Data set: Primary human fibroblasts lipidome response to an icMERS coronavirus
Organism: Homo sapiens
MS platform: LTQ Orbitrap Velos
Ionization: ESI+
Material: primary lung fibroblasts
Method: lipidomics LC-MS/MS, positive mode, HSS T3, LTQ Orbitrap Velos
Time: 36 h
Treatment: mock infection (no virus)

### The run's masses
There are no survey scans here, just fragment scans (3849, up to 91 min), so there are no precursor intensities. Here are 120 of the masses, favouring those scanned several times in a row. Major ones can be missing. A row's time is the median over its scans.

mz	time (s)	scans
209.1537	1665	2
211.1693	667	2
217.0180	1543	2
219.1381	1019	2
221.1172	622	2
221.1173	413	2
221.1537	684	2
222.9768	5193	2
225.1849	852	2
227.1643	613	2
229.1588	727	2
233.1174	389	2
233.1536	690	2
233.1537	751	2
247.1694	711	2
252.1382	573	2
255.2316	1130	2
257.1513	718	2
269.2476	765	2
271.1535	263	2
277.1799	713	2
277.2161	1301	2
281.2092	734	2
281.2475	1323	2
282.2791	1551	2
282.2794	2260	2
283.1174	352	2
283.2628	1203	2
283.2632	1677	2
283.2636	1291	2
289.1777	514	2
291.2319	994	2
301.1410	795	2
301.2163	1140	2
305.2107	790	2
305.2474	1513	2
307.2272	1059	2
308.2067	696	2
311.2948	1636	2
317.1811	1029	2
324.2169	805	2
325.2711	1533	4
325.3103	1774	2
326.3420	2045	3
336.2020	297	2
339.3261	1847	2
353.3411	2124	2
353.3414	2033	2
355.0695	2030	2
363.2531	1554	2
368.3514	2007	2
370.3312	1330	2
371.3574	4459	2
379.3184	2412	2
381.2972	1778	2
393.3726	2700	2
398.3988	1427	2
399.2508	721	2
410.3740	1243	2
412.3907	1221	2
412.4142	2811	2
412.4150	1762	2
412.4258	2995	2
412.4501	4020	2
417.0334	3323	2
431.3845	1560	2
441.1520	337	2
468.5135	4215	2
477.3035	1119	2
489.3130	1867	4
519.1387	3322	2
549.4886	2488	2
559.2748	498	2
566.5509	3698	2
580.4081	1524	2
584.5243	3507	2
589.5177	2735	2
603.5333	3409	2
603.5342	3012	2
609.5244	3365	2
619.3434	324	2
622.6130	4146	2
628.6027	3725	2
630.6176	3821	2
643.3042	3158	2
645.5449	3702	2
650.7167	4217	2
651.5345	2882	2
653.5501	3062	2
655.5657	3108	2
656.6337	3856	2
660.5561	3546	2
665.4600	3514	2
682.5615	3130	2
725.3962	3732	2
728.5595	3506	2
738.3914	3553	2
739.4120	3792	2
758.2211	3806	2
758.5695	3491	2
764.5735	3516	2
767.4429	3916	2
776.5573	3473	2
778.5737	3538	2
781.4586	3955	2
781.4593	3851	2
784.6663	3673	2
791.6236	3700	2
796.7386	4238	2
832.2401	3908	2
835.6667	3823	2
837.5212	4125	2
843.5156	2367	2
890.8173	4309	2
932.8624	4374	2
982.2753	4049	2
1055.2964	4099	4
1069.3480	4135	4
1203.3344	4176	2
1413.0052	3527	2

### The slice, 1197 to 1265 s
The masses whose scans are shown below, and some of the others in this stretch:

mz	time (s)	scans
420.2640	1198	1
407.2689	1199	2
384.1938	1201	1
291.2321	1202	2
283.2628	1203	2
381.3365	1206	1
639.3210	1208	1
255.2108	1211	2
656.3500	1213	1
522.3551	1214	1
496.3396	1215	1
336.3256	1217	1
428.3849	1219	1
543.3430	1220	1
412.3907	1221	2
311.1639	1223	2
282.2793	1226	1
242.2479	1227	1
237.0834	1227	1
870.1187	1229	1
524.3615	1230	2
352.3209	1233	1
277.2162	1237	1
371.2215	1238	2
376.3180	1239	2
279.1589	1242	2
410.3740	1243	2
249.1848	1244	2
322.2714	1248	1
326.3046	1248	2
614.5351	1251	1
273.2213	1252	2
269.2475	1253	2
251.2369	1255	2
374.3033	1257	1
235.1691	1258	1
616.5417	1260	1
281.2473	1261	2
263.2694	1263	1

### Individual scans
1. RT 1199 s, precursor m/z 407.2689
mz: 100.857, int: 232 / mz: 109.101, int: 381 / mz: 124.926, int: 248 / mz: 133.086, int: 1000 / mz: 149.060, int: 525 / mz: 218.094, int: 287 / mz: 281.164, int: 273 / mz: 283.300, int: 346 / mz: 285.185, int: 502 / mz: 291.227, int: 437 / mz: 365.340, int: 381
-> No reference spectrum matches. No confident formula. By mass alone: 133.086 C6H13O3+, 109.101 C8H13+.

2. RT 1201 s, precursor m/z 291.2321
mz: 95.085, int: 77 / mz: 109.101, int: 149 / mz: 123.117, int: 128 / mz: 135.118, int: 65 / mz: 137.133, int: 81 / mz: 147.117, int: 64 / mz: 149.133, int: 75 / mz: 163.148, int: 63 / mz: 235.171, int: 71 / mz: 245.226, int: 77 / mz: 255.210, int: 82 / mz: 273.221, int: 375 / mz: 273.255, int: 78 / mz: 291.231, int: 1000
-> The ion is C19H31O2+. Estimated probability 0.99.
Peak assignments:
  95.085 = C7H11+ (loss of C12H20O2)
  109.101 = C8H13+ (loss of C11H18O2)
  123.117 = C9H15+ (loss of C10H16O2)
  135.118 = C10H15+ (loss of C9H16O2)
  137.133 = C10H17+ (loss of C9H14O2)
  147.117 = C11H15+ (loss of C8H16O2)
  149.133 = C11H17+ (loss of C8H14O2)
  163.148 = C12H19+ (loss of C7H12O2)
  245.226 = C18H29+ (loss of CH2O2)
  255.210 = C19H27+ (loss of 2 H2O)
  273.221 = C19H29O+ (loss of H2O)
  291.231 = precursor

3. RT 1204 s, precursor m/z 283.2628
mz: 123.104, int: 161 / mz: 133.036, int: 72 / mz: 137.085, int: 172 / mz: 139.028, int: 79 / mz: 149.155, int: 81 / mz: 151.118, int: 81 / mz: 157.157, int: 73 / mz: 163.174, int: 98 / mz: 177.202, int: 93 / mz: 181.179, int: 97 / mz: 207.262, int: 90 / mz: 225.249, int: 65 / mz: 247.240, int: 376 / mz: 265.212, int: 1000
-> Ion formula probably C18H35O2+. Much of the strong signal is not assigned to this ion.

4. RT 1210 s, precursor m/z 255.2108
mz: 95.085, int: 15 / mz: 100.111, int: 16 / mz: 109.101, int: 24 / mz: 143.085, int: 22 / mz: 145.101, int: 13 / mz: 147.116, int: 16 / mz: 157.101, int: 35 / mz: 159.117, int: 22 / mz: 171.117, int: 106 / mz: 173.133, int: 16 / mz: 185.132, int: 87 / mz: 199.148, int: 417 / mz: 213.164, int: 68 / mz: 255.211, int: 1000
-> The ion is C19H27+. Estimated probability 1.00.
Peak assignments:
  109.101 = C8H13+ (loss of C11H14)
  143.085 = C11H11+ (loss of C8H16)
  157.101 = C12H13+ (loss of C7H14)
  159.117 = C12H15+ (loss of C7H12)
  171.117 = C13H15+ (loss of C6H12)
  185.132 = C14H17+ (loss of C5H10)
  199.148 = C15H19+ (loss of C4H8)
  213.164 = C16H21+ (loss of C3H6)
  255.211 = precursor
Ranked candidates:
  CC(C)c1ccc2c(c1)C(O)C1C(C)(C)CCCC21C as [M+H-H2O]+: 0.14
  4,5,5,8,8-pentamethyl-1,2,3,4,6,7-hexahydroanthracen-1-ol, CC1CCC(O)c2cc3c(cc21)C(C)(C)CCC3(C)C as [M+H-H2O]+: 0.08
  1,1,4a-trimethyl-7-propan-2-yl-3,4-dihydro-2H-fluorene, CC(C)c1ccc2c(c1)C=C1C(C)(C)CCCC12C as [M+H]+: 0.03
  other: 0.75

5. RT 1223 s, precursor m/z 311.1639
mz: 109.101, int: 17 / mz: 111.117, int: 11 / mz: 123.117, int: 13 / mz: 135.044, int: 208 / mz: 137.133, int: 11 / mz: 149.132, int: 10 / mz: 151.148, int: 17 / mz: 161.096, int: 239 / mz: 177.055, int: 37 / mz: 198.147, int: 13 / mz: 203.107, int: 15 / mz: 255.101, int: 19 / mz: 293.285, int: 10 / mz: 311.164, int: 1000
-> Putatively Avobenzone (C20H22O3, [M+H]+): COc1ccc(C(=O)CC(=O)c2ccc(C(C)(C)C)cc2)cc1. Belongs to Linear 1,3-diarylpropanoids.
Peak assignments:
  109.101 = C8H13+
  111.117 = C8H15+
  123.117 = C9H15+ (loss of C11H8O3)
  135.044 = C8H7O2+ methylenedioxybenzyl or methoxybenzoyl
  137.133 = C10H17+ (loss of C10H6O3)
  149.132 = C11H17+ (loss of C9H6O3)
  161.096 = C11H13O+ (*C(=O)c1ccc(C(C)(C)C)cc1)
  177.055 = C10H9O3+ (*C(=O)CC(=O)c1ccc(OC)cc1)
  203.107 = C13H15O2+ (*C(=O)CC(=O)c1ccc(C(C)(C)C)cc1)
  255.101 = C16H15O3+ (*c1ccc(C(=O)CC(=O)c2ccc(OC)cc2)cc1)
  311.164 = precursor

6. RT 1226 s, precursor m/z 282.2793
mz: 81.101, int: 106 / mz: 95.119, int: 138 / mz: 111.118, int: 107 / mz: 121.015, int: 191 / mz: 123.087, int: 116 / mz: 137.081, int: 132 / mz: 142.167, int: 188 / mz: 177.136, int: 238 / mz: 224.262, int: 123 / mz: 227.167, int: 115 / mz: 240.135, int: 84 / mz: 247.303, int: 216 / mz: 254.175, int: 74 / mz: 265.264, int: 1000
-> Ion formula probably C18H36NO+. Much of the strong signal is not assigned to this ion.

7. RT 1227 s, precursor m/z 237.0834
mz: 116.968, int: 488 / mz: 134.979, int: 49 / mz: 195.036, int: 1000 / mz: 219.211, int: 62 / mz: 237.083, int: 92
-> Reads as inorganic or metal-containing ion. Estimated probability 0.93.

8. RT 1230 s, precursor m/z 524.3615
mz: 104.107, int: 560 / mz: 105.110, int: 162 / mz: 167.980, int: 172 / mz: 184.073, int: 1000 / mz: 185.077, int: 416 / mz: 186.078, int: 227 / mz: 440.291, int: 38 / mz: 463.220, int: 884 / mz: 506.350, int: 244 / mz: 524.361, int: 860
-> Ion formula probably C26H53NO7P+. The selected precursor is its M+2 isotope peak.

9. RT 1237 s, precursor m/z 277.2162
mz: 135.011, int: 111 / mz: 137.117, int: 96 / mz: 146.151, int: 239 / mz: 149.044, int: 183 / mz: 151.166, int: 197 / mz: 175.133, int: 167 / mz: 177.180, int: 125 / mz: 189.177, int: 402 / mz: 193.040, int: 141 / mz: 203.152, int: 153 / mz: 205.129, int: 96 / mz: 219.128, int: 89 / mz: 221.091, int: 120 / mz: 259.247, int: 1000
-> The ion is C18H29O2+. A better scan would help confirm this. Much of the strong signal is not assigned to this ion.

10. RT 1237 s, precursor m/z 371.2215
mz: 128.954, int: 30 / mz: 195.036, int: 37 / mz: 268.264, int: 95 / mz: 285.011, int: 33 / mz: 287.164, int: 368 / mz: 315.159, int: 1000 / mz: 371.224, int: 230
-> Ion formula probably C23H31O4+. A better scan would help confirm this. Estimated probability 0.79.
Peak assignments:
  287.164 = C18H23O3+ (loss of C5H8O)
  315.159 = C19H23O4+ (loss of C4H8)
  371.224 = precursor

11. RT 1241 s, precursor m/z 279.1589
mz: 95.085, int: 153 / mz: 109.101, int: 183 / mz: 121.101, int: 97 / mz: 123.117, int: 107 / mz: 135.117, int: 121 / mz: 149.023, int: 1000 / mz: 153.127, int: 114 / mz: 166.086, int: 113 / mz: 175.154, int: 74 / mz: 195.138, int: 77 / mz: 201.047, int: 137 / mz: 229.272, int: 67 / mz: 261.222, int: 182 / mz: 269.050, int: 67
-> C16H23O4+; most likely C16H22O4 as [M+H]+. No structure assigned. Estimated probability 0.97. Class: Benzene and substituted derivatives.
Peak assignments:
  95.085 = C7H11+ (loss of C9H12O4)
  109.101 = C8H13+ (loss of C8H10O4)
  121.101 = C9H13+ (loss of C7H10O4)
  123.117 = C9H15+ (loss of C7H8O4)
  135.117 = C10H15+ (loss of C6H8O4)
  149.023 = C8H5O3+ (loss of C8H18O)
  153.127 = C10H17O+ (loss of C6H6O3)
  195.138 = C12H19O2+ (loss of C4H4O2)

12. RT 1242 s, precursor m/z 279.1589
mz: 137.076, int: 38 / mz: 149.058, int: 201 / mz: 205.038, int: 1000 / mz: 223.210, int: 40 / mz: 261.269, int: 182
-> The ion is C16H23O4+. A better scan would help confirm this. Much of the strong signal is not assigned to this ion.

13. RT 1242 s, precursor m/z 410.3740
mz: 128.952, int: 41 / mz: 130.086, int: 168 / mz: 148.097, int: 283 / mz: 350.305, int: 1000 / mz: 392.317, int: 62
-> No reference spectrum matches. No confident formula. By mass alone: 148.097 C6H14NO3+, 130.086 C6H12NO2+.

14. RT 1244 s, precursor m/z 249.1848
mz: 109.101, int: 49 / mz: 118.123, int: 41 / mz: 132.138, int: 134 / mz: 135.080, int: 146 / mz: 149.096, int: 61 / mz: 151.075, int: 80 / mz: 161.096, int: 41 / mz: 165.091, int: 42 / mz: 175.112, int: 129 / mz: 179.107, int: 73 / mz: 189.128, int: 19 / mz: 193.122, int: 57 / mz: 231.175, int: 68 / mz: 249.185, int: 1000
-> C16H25O2+; most likely C16H24O2 as [M+H]+. No structure assigned. Estimated probability 0.95. Class: Organooxygen compounds.
Peak assignments:
  109.101 = C8H13+ (loss of C8H12O2)
  135.080 = C9H11O+ (loss of C7H14O)
  149.096 = C10H13O+ (loss of C6H12O)
  151.075 = C9H11O2+ (loss of C7H14)
  161.096 = C11H13O+ (loss of C5H12O)
  165.091 = C10H13O2+ (loss of C6H12)
  175.112 = C12H15O+ (loss of C4H10O)
  179.107 = C11H15O2+ (loss of C5H10)
  189.128 = C13H17O+ (loss of C3H8O)
  193.122 = C12H17O2+ (loss of C4H8)
  231.175 = C16H23O+ (loss of H2O)
  249.185 = precursor

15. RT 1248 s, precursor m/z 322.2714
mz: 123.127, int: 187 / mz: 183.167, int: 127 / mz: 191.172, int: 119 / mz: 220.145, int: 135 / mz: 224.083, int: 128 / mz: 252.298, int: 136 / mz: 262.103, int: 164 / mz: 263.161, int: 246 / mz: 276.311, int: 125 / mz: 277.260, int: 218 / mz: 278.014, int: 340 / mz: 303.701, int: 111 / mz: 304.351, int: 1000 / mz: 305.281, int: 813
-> The ion is C18H37NNaO2+. This ion alone may not settle the call. Much of the strong signal is not assigned to this ion.

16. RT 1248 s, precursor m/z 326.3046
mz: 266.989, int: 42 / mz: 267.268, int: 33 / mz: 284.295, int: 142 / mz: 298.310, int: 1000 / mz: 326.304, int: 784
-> The ion is C20H40NO2+. Estimated probability 1.00.
Peak assignments:
  284.295 = C18H38NO+ (loss of C2H2O)
  298.310 = C19H40NO+ (loss of CO)
  326.304 = precursor

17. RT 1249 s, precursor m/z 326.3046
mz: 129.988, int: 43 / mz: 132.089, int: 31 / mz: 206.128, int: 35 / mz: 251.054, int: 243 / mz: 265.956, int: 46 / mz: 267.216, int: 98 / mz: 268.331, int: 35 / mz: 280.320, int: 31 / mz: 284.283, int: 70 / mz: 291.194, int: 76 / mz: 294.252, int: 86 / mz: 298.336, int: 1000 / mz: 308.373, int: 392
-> Ion formula probably C20H40NO2+. Much of the strong signal is not assigned to this ion.

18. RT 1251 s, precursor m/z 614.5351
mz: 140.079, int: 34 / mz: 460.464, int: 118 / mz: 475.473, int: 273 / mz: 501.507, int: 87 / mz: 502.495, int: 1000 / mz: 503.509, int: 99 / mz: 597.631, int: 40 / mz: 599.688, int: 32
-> Ion formula probably C36H72NO6+. A better scan would help confirm this.

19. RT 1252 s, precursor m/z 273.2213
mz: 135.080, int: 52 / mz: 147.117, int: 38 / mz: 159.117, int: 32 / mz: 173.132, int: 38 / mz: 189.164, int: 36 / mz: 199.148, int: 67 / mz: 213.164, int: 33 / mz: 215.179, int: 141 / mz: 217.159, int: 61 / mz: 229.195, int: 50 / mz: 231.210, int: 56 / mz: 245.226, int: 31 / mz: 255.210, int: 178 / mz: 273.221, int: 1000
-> The ion is C19H29O+. Estimated probability 1.00.
Peak assignments:
  135.080 = C9H11O+ (loss of C10H18)
  147.117 = C11H15+ (loss of C8H14O)
  159.117 = C12H15+ (loss of C7H14O)
  173.132 = C13H17+ (loss of C6H12O)
  189.164 = C14H21+ (loss of C5H8O)
  199.148 = C15H19+ (loss of C4H10O)
  213.164 = C16H21+ (loss of C3H8O)
  215.179 = C16H23+ (loss of C3H6O)
  217.159 = C15H21O+ (loss of C4H8)
  229.195 = C17H25+ (loss of C2H4O)
  231.210 = C17H27+ (loss of C2H2O)
  245.226 = C18H29+ (loss of CO)
  255.210 = C19H27+ (loss of H2O)
  273.221 = precursor

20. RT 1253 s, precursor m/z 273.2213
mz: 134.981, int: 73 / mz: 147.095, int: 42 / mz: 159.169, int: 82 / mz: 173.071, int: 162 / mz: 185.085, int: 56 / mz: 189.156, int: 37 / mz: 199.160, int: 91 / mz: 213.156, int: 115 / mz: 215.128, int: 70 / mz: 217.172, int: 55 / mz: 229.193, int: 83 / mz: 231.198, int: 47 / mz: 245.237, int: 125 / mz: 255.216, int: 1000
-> The ion is C19H29O+. A better scan would help confirm this. Much of the strong signal is not assigned to this ion.

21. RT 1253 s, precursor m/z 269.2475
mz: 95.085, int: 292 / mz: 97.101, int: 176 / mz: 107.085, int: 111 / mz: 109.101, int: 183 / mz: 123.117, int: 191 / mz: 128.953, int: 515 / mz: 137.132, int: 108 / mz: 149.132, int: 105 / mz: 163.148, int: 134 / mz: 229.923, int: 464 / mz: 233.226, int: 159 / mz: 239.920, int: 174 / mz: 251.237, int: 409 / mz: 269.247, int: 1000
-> C17H33O2+; most likely C17H32O2 as [M+H]+. No structure assigned. Estimated probability 0.73.
Peak assignments:
  95.085 = C7H11+ (loss of C10H22O2)
  97.101 = C7H13+ (loss of C10H20O2)
  107.085 = C8H11+
  109.101 = C8H13+ (loss of C9H20O2)
  123.117 = C9H15+ (loss of C8H18O2)
  137.132 = C10H17+ (loss of C7H16O2)
  233.226 = C17H29+ (loss of 2 H2O)
  251.237 = C17H31O+ (loss of H2O)
  269.247 = precursor

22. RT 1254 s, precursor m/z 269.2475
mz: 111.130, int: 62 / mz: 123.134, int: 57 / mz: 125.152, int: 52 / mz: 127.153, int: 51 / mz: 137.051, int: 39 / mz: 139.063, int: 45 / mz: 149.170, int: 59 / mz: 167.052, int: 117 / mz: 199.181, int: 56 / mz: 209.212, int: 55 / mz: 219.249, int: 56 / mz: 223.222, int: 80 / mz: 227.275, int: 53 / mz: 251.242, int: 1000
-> Ion formula probably C17H33O2+. Much of the strong signal is not assigned to this ion.

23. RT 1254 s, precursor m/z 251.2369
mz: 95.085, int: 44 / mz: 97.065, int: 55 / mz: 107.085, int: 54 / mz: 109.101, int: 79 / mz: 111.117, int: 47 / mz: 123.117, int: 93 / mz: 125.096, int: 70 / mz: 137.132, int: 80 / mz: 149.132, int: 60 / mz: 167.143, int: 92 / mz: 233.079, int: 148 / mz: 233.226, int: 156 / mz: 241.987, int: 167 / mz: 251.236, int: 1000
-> Comes out with scan 21, and the two masses fit one molecule, C17H32O2, as [M+H]+ there and [M+H-H2O]+ here. The ion is then C17H31O+.
Peak assignments:
  95.085 = C7H11+ (loss of C10H20O)
  97.065 = C6H9O+ (loss of C11H22)
  107.085 = C8H11+ (loss of C9H20O)
  109.101 = C8H13+ (loss of C9H18O)
  111.117 = C8H15+ (loss of C9H16O)
  123.117 = C9H15+ (loss of C8H16O)
  125.096 = C8H13O+ (loss of C9H18)
  137.132 = C10H17+ (loss of C7H14O)
  149.132 = C11H17+ (loss of C6H14O)
  167.143 = C11H19O+ (loss of C6H12)
  233.226 = C17H29+ (loss of H2O)
  251.236 = precursor

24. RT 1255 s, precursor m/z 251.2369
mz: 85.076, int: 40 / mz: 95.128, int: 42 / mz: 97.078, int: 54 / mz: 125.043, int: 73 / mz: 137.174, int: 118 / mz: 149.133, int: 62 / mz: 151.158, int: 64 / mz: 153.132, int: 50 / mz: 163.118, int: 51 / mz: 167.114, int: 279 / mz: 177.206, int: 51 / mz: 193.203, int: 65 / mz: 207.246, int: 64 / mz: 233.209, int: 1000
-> Appears at about the same time as scan 21, and the two masses fit one molecule, C17H32O2, as [M+H]+ there and [M+H-H2O]+ here. So this ion is probably C17H31O+.

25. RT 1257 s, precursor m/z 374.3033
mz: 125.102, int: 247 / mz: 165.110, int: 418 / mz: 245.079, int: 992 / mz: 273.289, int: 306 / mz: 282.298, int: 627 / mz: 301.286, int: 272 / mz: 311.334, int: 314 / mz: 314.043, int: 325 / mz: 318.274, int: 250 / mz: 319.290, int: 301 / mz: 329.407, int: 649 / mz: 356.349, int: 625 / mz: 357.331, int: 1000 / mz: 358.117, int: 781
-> Ion formula probably C22H41NNaO2+. This ion alone may not settle the call. Much of the strong signal is not assigned to this ion.

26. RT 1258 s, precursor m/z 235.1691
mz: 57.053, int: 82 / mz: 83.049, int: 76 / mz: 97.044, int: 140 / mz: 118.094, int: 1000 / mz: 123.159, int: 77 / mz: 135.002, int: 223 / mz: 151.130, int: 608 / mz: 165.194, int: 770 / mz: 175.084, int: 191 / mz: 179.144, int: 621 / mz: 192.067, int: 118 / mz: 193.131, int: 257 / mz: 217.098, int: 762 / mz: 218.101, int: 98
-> Ion formula probably C15H23O2+. A better scan would help confirm this. Much of the strong signal is not assigned to this ion.

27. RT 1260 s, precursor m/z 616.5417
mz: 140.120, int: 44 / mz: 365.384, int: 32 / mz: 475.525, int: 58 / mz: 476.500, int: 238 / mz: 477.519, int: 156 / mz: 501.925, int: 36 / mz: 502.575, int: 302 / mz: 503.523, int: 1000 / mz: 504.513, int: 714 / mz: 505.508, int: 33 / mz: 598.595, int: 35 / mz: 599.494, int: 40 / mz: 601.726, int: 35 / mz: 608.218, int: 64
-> Ion formula probably C36H72NO6+. The selected precursor is its M+2 isotope peak.

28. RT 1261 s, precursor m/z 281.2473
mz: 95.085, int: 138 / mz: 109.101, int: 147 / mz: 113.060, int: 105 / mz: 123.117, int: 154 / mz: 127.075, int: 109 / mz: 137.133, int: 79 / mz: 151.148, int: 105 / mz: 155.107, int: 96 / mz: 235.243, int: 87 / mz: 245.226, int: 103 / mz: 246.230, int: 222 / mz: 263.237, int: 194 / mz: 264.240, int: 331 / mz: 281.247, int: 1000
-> The ion is C18H33O2+. Estimated probability 1.00.
Peak assignments:
  95.085 = C7H11+ (loss of C11H22O2)
  109.101 = C8H13+ (loss of C10H20O2)
  113.060 = C6H9O2+ (loss of C12H24)
  123.117 = C9H15+ (loss of C9H18O2)
  127.075 = C7H11O2+ (loss of C11H22)
  137.133 = C10H17+ (loss of C8H16O2)
  151.148 = C11H19+ (loss of C7H14O2)
  155.107 = C9H15O2+ (loss of C9H18)
  235.243 = C17H31+ (loss of CH2O2)
  245.226 = C18H29+ (loss of 2 H2O)
  263.237 = C18H31O+ (loss of H2O)
  281.247 = precursor

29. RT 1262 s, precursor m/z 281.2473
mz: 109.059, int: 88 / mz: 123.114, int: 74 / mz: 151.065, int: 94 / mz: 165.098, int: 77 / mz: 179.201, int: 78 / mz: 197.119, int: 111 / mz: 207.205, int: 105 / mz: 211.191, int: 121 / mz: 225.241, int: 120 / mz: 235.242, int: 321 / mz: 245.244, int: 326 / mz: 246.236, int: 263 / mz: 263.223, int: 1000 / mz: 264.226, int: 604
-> Ion formula probably C18H33O2+. Much of the strong signal is not assigned to this ion.

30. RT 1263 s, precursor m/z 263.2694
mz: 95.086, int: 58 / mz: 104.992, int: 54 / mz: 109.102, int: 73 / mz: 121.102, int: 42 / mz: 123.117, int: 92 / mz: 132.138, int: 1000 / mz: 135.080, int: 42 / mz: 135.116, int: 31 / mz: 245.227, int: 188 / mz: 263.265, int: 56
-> Ion formula probably C14H35N2O2+. Estimated probability 0.74.
Peak assignments:
  95.086 = C7H11+
  109.102 = C8H13+
  121.102 = C9H13+
  123.117 = C9H15+
  132.138 = C7H18NO+ (loss of C7H17NO)

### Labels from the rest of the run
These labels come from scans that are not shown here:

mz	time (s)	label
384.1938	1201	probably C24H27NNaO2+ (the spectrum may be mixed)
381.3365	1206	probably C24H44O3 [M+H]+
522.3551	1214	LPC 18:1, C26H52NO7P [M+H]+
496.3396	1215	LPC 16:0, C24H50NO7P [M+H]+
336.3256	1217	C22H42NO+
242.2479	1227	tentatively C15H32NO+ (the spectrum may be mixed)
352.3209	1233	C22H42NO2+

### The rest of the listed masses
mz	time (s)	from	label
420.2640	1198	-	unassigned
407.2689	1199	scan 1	unassigned
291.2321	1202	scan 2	C19H31O2+
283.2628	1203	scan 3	tentatively C18H35O2+ (the spectrum may be mixed)
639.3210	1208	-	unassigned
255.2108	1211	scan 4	C19H27+
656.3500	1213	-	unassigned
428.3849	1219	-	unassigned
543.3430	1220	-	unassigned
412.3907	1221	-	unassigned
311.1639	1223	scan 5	putatively Avobenzone, C20H22O3 [M+H]+
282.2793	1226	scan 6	tentatively C18H36NO+ (the spectrum may be mixed)
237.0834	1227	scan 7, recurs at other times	probably an inorganic or metal-containing ion (perhaps background, or a peak's tail)
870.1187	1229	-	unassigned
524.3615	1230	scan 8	perhaps an isotope peak of C26H53NO7P+
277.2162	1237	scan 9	probably C18H29O2+ (the spectrum may be mixed)
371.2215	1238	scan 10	tentatively C23H31O4+
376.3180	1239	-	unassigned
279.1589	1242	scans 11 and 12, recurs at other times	probably C16H22O4 [M+H]+ (perhaps background, or a peak's tail)
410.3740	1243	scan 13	unassigned
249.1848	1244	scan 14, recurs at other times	probably C16H24O2 [M+H]+ (perhaps background, or a peak's tail)
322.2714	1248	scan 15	probably C18H37NNaO2+ (the spectrum may be mixed)
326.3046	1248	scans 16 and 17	C20H40NO2+
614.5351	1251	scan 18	tentatively C36H72NO6+
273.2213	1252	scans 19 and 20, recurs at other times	C19H29O+ (perhaps background, or a peak's tail)
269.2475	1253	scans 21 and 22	probably C17H32O2 [M+H]+
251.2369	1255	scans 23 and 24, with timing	probably [M+H-H2O]+ of the molecule that gives 269.2475 (C17H32O2)
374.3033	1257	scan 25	tentatively C22H41NNaO2+ (the spectrum may be mixed)
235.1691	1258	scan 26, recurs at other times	tentatively C15H23O2+ (the spectrum may be mixed) (perhaps background, or a peak's tail)
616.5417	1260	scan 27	perhaps an isotope peak of C36H72NO6+
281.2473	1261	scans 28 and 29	C18H33O2+
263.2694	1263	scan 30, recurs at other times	tentatively C14H35N2O2+ (perhaps background, or a peak's tail)

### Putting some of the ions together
- At 1253 s, 2 masses probably come from one molecule, C17H32O2: 269.2475 [M+H]+ and 251.2369 [M+H-H2O]+.